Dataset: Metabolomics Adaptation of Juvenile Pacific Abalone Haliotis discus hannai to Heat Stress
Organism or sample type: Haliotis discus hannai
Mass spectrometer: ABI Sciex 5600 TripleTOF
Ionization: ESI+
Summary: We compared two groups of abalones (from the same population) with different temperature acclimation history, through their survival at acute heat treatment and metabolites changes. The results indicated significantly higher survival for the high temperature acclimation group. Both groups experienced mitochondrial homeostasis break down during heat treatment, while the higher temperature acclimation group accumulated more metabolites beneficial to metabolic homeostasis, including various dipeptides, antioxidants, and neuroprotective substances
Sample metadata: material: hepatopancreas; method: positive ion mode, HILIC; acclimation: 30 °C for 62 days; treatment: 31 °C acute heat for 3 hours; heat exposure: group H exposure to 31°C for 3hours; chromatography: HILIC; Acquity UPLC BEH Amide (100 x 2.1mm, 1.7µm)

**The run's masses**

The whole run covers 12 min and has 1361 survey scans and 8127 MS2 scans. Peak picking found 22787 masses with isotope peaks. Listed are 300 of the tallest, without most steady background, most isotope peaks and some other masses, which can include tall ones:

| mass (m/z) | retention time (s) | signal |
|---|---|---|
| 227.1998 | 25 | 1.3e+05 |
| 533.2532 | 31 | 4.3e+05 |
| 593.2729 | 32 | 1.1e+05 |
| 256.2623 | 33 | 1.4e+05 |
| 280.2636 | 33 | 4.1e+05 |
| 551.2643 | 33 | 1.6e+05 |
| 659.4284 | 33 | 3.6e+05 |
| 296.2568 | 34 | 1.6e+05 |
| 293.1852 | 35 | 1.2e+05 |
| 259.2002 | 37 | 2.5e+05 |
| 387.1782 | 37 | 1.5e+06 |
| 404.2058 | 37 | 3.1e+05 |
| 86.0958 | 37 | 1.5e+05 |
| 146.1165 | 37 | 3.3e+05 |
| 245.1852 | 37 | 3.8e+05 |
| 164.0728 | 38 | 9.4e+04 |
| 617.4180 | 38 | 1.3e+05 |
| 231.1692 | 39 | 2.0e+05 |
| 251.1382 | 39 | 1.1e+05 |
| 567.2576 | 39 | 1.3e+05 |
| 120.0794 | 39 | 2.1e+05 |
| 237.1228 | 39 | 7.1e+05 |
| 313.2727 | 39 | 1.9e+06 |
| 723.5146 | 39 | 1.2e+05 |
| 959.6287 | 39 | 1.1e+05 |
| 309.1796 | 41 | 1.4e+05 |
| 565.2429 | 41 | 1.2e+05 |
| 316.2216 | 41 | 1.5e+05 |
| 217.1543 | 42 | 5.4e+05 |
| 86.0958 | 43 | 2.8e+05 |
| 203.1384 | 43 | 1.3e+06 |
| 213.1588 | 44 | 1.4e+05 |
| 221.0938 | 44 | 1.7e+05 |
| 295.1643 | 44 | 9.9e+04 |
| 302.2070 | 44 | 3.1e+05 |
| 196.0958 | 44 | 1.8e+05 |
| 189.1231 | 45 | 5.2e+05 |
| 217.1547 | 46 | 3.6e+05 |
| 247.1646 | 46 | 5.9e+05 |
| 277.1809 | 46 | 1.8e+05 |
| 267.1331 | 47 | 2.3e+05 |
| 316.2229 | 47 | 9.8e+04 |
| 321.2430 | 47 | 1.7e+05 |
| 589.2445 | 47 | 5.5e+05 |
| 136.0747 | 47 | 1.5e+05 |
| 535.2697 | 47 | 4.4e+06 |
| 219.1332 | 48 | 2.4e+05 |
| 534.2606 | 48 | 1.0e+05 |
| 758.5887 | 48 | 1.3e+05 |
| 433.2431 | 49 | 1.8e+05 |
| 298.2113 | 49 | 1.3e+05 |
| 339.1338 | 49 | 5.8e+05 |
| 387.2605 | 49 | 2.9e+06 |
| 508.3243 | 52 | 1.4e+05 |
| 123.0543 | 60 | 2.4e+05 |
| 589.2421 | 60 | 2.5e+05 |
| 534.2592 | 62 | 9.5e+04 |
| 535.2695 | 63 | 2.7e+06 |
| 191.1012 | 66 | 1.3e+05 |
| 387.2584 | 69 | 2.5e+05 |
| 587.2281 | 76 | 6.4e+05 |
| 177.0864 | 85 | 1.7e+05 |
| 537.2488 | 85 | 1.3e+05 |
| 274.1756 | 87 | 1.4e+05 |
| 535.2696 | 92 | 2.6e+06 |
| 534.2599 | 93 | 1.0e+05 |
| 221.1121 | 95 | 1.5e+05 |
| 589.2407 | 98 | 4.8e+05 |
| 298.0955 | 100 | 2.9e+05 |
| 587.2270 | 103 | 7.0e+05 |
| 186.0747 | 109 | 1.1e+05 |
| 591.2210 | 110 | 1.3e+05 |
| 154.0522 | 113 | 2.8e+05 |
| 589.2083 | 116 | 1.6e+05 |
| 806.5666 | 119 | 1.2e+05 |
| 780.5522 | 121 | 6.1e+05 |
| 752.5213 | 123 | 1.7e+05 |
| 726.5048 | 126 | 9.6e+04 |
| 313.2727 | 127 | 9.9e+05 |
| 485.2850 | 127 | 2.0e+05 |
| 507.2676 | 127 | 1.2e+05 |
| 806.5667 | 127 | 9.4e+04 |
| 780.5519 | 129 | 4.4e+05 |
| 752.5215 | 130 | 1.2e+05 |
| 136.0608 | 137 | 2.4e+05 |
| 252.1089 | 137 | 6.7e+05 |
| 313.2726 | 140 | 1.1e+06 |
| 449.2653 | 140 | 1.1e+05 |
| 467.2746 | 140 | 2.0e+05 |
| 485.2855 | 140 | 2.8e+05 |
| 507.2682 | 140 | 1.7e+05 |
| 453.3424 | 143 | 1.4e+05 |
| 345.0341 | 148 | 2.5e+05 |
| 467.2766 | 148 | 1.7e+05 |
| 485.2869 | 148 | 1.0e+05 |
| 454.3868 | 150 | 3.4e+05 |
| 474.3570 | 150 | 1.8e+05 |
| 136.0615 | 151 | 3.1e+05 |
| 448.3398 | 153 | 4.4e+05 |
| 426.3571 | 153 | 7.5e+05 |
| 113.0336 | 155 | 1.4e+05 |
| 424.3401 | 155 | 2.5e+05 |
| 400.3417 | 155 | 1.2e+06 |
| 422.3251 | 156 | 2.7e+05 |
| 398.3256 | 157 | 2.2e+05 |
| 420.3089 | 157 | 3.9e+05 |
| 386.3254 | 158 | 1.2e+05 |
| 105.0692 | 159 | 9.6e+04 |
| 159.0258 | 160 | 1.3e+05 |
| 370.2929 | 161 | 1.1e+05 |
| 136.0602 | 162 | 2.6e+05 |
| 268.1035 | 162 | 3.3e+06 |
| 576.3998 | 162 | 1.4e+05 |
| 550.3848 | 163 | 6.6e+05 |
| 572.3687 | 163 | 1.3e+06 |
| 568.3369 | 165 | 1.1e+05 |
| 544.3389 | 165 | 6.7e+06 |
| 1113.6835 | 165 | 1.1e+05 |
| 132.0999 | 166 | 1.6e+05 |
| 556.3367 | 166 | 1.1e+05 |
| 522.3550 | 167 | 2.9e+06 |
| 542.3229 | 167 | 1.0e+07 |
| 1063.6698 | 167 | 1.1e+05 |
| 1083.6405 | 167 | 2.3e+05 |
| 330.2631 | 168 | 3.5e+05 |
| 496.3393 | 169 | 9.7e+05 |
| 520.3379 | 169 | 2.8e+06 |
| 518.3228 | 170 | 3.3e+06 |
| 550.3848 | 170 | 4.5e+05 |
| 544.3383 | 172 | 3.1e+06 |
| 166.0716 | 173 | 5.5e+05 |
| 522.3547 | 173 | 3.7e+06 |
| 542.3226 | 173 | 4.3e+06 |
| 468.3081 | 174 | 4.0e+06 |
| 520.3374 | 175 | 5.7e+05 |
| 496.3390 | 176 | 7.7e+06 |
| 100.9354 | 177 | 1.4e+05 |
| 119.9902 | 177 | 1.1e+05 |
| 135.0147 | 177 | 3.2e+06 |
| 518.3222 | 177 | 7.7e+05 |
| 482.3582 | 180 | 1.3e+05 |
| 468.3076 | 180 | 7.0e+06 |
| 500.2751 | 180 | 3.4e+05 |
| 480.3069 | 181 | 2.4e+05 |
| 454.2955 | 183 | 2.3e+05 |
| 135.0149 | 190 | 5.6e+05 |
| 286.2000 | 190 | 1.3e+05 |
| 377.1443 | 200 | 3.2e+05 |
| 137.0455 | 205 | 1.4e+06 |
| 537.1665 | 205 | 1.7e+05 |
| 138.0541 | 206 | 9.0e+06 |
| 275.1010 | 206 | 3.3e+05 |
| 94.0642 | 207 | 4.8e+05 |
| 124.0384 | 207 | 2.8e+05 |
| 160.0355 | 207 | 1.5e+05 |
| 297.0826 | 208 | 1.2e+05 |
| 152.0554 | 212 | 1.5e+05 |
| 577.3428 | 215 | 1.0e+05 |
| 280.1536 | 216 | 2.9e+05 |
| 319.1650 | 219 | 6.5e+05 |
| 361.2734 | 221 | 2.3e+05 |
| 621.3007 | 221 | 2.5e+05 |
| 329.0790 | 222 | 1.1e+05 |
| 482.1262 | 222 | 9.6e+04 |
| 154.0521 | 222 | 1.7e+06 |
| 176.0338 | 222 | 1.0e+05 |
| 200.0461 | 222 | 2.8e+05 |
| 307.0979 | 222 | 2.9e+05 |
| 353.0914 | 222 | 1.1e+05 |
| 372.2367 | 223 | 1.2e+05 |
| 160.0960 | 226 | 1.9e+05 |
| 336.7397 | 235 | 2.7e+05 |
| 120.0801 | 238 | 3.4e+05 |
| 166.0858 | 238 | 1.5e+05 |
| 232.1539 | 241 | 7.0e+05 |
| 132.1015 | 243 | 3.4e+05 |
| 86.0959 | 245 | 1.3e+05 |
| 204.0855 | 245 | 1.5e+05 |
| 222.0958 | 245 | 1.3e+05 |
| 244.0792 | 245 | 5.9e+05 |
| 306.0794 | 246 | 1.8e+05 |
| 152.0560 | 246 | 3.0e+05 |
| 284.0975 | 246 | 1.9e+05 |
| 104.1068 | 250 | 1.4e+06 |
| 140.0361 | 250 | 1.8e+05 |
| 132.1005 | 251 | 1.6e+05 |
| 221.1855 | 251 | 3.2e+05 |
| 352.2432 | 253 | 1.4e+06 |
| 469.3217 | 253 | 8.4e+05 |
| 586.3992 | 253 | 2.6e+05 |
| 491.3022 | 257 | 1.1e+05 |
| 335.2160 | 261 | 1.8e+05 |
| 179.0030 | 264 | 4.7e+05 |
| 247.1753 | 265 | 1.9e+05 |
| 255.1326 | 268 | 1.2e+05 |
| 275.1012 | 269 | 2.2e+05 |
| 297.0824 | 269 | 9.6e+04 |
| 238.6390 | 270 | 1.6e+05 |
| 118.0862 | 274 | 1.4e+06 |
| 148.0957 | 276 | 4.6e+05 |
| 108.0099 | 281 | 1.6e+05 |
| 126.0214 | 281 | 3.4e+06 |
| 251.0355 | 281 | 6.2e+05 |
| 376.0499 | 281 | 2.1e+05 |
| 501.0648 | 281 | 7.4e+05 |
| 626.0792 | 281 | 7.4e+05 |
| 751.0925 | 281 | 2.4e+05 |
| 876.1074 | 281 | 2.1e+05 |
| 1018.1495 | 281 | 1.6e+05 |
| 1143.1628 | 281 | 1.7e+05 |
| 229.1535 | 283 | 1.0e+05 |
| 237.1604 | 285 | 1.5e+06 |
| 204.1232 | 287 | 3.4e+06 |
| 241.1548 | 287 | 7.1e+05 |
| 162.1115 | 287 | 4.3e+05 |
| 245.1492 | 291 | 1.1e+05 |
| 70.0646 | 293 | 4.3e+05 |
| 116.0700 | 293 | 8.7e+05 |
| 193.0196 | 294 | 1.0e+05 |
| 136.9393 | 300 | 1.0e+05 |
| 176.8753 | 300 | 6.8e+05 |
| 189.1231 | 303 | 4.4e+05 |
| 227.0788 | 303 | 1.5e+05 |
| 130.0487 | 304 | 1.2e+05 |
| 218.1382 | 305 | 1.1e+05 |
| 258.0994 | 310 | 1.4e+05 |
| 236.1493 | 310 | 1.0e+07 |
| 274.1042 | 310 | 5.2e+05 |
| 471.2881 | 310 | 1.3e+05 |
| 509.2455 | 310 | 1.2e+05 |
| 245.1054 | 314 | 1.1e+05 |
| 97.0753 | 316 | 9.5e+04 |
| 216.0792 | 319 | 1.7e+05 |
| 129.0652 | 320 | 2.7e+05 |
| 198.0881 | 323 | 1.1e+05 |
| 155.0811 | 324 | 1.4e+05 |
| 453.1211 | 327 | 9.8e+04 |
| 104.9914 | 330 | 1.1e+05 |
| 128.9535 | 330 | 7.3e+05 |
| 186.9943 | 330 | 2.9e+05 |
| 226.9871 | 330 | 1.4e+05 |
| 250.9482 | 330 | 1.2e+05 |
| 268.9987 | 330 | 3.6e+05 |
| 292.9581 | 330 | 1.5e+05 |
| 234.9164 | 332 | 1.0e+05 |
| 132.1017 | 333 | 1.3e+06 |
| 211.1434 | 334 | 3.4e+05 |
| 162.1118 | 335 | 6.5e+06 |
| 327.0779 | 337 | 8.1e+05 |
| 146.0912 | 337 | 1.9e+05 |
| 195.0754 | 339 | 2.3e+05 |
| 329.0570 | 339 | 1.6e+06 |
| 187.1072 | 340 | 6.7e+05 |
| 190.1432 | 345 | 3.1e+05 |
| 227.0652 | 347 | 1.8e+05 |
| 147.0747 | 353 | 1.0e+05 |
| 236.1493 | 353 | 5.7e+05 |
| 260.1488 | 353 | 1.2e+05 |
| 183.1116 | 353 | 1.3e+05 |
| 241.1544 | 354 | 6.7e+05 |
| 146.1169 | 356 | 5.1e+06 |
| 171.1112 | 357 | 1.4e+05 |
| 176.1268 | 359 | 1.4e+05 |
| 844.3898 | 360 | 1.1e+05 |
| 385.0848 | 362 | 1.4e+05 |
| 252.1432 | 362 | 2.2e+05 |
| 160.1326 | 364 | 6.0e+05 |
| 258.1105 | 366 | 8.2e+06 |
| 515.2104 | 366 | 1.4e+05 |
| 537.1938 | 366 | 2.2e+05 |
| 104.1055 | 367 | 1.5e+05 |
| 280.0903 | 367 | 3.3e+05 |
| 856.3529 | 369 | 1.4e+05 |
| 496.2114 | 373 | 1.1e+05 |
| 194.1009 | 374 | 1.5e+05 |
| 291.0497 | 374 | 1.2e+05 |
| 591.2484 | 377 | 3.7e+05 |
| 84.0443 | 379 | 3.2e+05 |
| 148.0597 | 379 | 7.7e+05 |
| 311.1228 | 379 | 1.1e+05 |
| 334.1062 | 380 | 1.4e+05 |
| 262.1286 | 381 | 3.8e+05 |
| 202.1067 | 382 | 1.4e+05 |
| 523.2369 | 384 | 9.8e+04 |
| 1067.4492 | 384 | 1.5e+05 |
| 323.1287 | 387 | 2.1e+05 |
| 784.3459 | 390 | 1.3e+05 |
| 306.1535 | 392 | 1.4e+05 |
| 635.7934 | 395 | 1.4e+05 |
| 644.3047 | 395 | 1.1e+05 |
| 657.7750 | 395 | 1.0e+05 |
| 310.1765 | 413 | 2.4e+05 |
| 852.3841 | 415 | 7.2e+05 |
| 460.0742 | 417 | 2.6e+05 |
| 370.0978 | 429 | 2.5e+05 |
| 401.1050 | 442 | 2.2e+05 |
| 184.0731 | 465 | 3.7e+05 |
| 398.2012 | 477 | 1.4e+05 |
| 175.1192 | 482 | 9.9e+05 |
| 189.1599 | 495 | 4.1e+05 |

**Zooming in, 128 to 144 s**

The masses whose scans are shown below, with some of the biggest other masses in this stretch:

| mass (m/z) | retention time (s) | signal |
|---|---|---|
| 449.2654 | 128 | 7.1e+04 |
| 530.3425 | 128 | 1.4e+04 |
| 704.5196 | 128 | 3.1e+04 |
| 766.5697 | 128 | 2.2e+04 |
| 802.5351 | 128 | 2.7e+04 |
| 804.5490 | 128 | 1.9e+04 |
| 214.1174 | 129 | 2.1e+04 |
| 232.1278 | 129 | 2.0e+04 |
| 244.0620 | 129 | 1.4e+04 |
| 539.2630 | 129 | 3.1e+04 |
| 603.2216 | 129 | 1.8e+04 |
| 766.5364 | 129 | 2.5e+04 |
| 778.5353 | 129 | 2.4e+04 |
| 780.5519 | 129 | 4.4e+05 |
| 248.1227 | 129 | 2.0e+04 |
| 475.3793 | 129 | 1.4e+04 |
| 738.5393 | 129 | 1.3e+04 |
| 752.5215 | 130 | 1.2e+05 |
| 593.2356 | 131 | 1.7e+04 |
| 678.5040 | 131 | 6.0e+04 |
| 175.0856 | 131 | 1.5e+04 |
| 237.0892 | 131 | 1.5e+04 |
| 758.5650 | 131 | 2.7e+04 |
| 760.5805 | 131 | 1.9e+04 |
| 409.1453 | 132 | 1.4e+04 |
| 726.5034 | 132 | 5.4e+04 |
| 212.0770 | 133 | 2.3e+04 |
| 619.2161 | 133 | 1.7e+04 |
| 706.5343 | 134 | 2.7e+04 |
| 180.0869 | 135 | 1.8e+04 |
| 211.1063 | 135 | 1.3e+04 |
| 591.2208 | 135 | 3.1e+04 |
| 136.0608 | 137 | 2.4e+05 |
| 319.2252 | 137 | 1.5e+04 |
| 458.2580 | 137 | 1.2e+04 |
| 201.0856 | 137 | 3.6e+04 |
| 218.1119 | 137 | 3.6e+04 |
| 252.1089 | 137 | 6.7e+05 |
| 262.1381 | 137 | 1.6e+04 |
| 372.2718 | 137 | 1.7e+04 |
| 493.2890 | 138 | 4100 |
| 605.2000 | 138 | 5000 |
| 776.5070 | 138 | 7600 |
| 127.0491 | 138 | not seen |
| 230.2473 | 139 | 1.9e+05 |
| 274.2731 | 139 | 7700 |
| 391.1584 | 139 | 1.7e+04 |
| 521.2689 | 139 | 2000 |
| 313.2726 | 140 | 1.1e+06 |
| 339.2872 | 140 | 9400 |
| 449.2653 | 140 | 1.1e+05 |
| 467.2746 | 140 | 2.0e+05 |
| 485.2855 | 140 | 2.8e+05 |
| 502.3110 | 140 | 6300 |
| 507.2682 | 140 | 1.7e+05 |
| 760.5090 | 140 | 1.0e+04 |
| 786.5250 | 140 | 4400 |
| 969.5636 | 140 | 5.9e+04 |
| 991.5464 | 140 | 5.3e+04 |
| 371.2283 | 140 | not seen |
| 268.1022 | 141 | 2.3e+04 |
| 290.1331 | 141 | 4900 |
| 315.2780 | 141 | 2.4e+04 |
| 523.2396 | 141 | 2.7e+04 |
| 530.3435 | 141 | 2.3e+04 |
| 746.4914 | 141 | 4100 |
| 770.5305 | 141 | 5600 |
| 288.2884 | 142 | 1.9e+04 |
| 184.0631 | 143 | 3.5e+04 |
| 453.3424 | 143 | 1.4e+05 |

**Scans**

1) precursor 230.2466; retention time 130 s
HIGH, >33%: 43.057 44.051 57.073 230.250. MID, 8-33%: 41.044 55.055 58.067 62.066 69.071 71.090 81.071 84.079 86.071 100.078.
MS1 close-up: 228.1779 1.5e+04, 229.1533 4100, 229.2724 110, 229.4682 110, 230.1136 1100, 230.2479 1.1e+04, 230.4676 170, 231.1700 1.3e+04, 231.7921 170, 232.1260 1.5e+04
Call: Ion formula probably C14H32NO+. Much of the strong signal is not assigned to this ion.

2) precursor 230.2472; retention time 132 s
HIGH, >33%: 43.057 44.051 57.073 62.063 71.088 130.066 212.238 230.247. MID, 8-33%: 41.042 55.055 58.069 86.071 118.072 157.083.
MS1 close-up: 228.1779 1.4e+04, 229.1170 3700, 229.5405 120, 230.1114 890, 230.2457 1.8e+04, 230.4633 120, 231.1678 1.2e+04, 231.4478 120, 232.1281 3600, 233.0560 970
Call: Ion formula probably C14H32NO+. Much of the strong signal is not assigned to this ion.

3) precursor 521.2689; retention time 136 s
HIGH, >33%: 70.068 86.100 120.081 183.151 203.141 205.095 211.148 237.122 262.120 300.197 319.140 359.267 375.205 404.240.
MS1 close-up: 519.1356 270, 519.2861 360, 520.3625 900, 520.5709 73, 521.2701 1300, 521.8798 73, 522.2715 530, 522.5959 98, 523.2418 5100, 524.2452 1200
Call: No formula scored well. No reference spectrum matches.

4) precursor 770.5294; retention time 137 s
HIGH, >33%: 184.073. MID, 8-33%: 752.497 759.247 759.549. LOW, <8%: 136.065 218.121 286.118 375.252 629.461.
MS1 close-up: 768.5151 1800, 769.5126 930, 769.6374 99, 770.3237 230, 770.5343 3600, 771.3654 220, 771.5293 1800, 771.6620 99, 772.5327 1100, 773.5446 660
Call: Ion formula probably C42H77NO9P+. Estimated probability 0.58.
Peak formulas, by exact mass:
184.073: C5H15NO4P+

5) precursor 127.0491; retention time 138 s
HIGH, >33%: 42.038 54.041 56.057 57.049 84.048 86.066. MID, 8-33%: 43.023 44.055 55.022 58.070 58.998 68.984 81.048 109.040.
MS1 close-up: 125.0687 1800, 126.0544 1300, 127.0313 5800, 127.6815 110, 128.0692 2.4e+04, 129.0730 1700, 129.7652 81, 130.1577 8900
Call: Ion formula probably C5H7N2O2+. Much of the strong signal is not assigned to this ion.

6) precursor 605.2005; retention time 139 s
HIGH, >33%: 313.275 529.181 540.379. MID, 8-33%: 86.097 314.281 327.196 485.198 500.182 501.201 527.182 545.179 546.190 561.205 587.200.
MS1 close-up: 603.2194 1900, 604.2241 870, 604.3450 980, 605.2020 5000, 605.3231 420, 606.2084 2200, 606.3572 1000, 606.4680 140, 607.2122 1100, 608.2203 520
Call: Mass differences fit H2O to 587.200. By mass alone: 86.097 C5H12N+. No formula scored well. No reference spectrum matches.

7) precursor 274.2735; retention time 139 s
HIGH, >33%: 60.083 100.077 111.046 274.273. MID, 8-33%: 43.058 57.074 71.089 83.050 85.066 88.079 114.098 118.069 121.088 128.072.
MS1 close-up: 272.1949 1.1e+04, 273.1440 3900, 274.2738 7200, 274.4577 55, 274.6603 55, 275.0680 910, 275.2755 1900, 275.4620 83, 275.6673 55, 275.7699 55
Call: No formula scored well. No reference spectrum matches.

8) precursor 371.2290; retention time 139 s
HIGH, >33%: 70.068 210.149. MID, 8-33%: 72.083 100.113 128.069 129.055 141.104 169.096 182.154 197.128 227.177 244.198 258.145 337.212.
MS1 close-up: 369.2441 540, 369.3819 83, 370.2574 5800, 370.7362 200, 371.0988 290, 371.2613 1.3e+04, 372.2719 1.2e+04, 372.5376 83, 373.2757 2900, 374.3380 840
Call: By mass alone: 100.113 C6H14N+, 72.083 C4H10N+. No formula scored well. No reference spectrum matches.

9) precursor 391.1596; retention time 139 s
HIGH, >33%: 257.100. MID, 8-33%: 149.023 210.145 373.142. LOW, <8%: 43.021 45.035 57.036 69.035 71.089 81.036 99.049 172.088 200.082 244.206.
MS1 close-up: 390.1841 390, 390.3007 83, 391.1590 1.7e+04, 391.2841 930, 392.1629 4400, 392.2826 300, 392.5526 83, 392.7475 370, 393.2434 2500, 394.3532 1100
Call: By mass alone: 69.035 C4H5O+. Tentative formulas, best first: C18H23N4O6+, score 0.11. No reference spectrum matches.

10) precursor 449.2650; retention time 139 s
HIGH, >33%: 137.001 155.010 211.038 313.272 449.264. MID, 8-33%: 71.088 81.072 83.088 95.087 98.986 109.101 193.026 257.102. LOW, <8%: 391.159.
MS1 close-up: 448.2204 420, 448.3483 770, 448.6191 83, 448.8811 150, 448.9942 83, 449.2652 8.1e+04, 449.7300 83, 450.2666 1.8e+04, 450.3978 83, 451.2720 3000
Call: By mass alone: 95.087 C7H11+, 81.072 C6H9+, 71.088 C5H11+. No formula scored well. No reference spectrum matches.

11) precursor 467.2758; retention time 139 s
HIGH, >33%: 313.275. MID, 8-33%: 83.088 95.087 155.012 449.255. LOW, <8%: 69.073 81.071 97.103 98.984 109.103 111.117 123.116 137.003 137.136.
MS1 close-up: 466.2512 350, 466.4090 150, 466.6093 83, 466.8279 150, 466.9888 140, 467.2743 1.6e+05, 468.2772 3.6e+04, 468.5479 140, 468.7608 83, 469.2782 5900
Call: Ion formula probably C22H44O8P+. Estimated probability 0.68.
Peak formulas, by exact mass:
95.087: C7H11+
109.103: C8H13+
155.012: C3H8O5P+
313.275: C19H37O3+

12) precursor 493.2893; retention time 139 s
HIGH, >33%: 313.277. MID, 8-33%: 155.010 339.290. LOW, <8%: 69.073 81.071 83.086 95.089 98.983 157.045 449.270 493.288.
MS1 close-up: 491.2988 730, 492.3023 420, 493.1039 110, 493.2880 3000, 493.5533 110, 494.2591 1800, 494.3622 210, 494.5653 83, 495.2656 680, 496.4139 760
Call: Tentative formulas, best first: C26H41N2O7+, score 0.46. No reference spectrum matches. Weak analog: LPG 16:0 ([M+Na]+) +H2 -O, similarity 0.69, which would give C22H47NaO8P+.

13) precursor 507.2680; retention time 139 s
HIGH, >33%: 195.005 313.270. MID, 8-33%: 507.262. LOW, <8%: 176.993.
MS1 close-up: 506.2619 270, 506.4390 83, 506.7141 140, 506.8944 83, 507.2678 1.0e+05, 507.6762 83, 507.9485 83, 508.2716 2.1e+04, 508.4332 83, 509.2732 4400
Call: Lipid LPG 16:0 (C22H45O9P, [M+Na]+); chains and positions are not fixed. Estimated probability 0.91.
Peak formulas, by exact mass:
195.005: C3H9NaO6P+

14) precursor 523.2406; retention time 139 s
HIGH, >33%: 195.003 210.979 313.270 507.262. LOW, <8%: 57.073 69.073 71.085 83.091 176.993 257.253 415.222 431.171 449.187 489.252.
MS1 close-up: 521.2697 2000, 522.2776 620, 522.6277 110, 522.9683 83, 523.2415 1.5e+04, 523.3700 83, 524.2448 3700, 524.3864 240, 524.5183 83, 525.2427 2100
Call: Comes out with scan 13, and the two masses fit one molecule, C22H45O9P, as [M+Na]+ there and [M+K]+ here. Without that clue: Tentative formulas, best first: C25H41NaO8P+, score 0.17. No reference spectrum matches.

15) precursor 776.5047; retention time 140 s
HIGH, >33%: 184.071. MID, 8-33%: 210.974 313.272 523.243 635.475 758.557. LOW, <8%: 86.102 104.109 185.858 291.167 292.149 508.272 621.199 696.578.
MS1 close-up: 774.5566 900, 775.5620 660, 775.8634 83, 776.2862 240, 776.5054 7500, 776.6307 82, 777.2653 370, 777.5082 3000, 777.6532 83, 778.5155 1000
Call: Ion formula probably C40H75NO11P+.

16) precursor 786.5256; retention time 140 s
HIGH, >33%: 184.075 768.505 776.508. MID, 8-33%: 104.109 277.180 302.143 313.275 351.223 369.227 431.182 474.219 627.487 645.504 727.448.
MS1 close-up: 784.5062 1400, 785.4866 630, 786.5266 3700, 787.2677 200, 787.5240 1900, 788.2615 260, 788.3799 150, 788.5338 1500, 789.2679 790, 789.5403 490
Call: Ion formula probably C42H77NO10P+. Estimated probability 0.56.
Peak formulas, by exact mass:
104.109: C5H14NO+
184.075: C5H15NO4P+
277.180: C17H25O3+
302.143: C17H20NO4+
313.275: C19H37O3+

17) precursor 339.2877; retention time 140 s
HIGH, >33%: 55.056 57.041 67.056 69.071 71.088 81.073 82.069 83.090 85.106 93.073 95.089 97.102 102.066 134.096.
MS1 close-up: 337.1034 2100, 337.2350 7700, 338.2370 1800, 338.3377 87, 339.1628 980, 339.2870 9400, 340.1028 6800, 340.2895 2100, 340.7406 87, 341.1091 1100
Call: Ion formula probably C21H39O3+. Much of the strong signal is not assigned to this ion.

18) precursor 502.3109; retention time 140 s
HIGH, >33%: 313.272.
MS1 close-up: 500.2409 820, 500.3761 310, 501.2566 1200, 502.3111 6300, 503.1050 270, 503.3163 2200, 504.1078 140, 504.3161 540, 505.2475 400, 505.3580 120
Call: Appears at about the same time as scan 13, and together they fit one molecule, C22H45O9P, as [M+Na]+ there and [M+NH4]+ here. The ion is then C22H49NO9P+.

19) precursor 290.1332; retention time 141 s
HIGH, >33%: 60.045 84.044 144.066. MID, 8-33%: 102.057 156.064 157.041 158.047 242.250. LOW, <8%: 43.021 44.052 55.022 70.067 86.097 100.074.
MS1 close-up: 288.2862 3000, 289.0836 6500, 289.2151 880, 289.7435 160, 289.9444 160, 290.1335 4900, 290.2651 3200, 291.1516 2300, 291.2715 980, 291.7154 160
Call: Ion formula probably C11H20N3O6+. This spectrum alone may not be enough to confirm it. Estimated probability 0.80.
Peak formulas, by exact mass:
60.045: C2H6NO+
70.067: C4H8N+
84.044: C4H6NO+
86.097: C5H12N+
102.057: C4H8NO2+
144.066: C6H10NO3+
157.041: C9H5N2O+
158.047: C6H8NO4+
Structure candidates for C11H19N3O6 [M+H]+, most likely first:
CC(=O)NC(C)C(=O)NC(CO)C(=O)NC(C)C(=O)O (in silico): 0.16
not listed: 0.84

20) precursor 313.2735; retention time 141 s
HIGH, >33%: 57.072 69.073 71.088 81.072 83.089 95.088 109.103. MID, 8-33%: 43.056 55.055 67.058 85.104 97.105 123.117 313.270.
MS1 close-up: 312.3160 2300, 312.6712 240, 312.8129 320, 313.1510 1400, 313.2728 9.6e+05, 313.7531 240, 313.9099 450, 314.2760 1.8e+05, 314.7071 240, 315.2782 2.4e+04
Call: Composition C19H37O3+; not identified further. A better scan would help confirm this. Much of the strong signal is not assigned to this ion.

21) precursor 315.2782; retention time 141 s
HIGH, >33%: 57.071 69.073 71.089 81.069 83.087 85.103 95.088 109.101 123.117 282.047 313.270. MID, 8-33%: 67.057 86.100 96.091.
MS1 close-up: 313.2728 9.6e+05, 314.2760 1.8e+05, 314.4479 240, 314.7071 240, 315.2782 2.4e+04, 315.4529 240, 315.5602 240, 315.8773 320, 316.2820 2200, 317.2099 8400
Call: By mass alone: 85.103 C6H13+, 83.087 C6H11+, 57.071 C4H9+. No formula scored well. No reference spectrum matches.

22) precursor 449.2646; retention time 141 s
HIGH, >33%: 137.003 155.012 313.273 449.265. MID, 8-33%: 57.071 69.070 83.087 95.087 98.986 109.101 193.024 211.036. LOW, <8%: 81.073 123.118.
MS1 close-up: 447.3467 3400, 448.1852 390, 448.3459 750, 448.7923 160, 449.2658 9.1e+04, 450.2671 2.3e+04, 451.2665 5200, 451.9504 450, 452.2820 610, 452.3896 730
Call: By mass alone: 123.118 C9H15+, 95.087 C7H11+, 83.087 C6H11+, 69.070 C5H9+, 57.071 C4H9+. No formula scored well. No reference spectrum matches.

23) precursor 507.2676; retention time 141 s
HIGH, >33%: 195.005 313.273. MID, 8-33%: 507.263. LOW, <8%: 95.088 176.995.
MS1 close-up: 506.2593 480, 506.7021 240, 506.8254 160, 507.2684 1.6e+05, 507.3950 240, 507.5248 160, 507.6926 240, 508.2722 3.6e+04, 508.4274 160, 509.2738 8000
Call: Likely the lipid LPG 16:0 (C22H45O9P, [M+Na]+). Estimated probability 0.89.
Peak formulas, by exact mass:
195.005: C3H9NaO6P+

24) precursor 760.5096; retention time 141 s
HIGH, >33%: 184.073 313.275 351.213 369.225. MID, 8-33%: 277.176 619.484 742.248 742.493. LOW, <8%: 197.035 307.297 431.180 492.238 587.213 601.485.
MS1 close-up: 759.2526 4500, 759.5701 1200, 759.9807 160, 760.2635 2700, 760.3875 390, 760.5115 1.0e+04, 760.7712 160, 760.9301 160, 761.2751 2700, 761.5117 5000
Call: Ion formula probably C40H75NO10P+. Estimated probability 0.75. Class: Glycerophospholipids.
Peak formulas, by exact mass:
184.073: C5H15NO4P+
313.275: C19H37O3+
492.238: C22H39NO9P+
601.485: C38H65O5+

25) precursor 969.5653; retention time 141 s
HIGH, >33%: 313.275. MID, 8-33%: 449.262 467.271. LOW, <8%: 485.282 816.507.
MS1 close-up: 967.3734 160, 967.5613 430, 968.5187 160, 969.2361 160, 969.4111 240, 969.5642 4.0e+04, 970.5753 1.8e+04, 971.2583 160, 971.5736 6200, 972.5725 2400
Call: Likely the lipid LPG 16:0 (C22H45O9P, [2M+H]+). This ion alone may not settle the call. Estimated probability 0.82.
Peak formulas, by exact mass:
313.275: C19H37O3+

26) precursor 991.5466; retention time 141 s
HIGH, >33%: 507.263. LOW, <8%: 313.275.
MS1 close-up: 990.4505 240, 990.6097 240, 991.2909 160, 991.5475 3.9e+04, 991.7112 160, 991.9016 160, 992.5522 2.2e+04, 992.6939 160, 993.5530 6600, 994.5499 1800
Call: Comes out with scan 13, and together they fit one molecule, C22H45O9P, as [M+Na]+ there and [2M+Na]+ here. Likely the lipid LPG 16:0 (C22H45O9P, [2M+Na]+). This ion alone may not settle the call. Estimated probability 0.82.
Peak formulas, by exact mass:
313.275: C19H37O3+

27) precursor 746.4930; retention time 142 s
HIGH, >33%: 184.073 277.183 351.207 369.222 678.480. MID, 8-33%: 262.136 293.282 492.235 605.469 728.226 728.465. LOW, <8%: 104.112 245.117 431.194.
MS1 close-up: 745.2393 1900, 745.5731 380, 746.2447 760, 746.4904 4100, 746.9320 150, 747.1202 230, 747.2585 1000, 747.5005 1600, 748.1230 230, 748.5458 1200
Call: Tentative formulas, best first: C37H74NNaO10P+, score 0.10. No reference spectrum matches.

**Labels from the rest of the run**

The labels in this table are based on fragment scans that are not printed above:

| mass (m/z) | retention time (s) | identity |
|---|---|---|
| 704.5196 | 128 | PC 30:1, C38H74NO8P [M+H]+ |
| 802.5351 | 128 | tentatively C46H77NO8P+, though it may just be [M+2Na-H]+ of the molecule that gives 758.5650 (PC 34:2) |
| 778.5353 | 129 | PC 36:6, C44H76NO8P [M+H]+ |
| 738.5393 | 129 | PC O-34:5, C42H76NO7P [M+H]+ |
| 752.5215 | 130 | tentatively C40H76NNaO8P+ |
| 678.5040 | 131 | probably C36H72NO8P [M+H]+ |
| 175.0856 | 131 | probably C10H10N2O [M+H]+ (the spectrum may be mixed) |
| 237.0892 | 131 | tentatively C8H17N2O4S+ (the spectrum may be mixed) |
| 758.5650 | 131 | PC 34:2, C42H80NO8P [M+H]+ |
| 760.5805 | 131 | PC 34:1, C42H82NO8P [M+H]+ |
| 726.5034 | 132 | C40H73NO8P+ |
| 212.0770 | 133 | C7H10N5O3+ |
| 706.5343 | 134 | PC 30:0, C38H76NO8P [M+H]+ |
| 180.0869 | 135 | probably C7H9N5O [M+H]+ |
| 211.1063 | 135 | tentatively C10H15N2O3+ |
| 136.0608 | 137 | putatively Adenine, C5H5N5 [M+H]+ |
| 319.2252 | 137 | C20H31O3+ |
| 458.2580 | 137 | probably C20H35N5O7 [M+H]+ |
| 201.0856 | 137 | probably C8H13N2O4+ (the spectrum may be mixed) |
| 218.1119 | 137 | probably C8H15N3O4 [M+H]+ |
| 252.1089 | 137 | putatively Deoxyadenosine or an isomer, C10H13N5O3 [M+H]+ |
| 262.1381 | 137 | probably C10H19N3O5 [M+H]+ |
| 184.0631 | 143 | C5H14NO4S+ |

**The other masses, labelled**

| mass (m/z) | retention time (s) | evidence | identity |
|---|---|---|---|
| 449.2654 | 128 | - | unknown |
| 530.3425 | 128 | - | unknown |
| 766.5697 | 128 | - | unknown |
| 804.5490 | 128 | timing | probably [M+2Na-H]+ of the molecule that gives 760.5805 (PC 34:1) |
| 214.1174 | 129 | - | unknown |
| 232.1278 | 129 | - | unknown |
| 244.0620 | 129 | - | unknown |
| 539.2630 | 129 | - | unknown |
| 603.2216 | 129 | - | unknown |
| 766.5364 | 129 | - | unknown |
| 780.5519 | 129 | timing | probably [M+Na]+ of the molecule that gives 758.5650 (PC 34:2) |
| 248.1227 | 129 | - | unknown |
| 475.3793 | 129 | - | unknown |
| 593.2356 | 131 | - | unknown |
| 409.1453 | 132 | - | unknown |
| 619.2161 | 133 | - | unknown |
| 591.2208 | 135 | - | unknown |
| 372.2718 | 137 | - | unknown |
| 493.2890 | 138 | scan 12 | unknown |
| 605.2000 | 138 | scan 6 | unknown |
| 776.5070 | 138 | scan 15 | tentatively C40H75NO11P+ |
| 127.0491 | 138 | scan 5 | tentatively C5H7N2O2+ (the spectrum may be mixed) (not in the survey scan, so doubtful) |
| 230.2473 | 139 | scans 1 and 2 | tentatively C14H32NO+ (the spectrum may be mixed) |
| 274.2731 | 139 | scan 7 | unknown |
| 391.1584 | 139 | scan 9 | unknown |
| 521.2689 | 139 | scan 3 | unknown |
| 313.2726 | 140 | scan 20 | probably C19H37O3+ (the spectrum may be mixed) |
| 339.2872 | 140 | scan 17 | tentatively C21H39O3+ (the spectrum may be mixed) |
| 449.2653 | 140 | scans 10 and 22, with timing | probably [M+H-2H2O]+ of the molecule that gives 969.5636 (likely LPG 16:0) |
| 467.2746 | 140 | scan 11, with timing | probably [M+H-H2O]+ of the molecule that gives 969.5636 (likely LPG 16:0) |
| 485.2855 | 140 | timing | probably [M+H]+ of the molecule that gives 507.2682 (LPG 16:0) |
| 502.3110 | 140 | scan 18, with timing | probably [M+NH4]+ of the molecule that gives 507.2682 (LPG 16:0) |
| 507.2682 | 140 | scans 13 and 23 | LPG 16:0, C22H45O9P [M+Na]+ |
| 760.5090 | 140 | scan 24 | tentatively C40H75NO10P+ |
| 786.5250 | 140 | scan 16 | tentatively C42H77NO10P+ |
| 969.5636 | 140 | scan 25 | likely LPG 16:0, C22H45O9P [2M+H]+ |
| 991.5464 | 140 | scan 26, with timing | probably [2M+Na]+ of the molecule that gives 507.2682 (LPG 16:0) |
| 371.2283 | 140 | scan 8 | unknown |
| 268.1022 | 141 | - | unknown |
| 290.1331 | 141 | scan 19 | tentatively C11H20N3O6+ |
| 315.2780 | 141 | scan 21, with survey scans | probably an isotope peak of 313.2726 |
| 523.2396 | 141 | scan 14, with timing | probably [M+K]+ of the molecule that gives 507.2682 (LPG 16:0) |
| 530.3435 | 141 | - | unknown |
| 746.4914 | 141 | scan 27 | unknown |
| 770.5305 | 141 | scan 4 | tentatively C42H77NO9P+ |
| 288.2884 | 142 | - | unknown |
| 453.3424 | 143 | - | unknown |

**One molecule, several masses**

- At 131 s, 2 masses probably come from one molecule, PC 34:2 (C42H80NO8P): 758.5650 [M+H]+ and 780.5519 [M+Na]+.
- At 131 s, 2 masses probably come from one molecule, PC 34:1 (C42H82NO8P): 760.5805 [M+H]+ and 804.5490 [M+2Na-H]+.
- At 140 s, 5 masses probably come from one molecule, LPG 16:0 (C22H45O9P): 507.2682 [M+Na]+, 485.2855 [M+H]+, 502.3110 [M+NH4]+, 523.2396 [M+K]+ and 991.5464 [2M+Na]+.
- At 140 s, 3 masses probably come from one molecule, likely LPG 16:0 (C22H45O9P): 969.5636 [2M+H]+, 467.2746 [M+H-H2O]+ and 449.2653 [M+H-2H2O]+.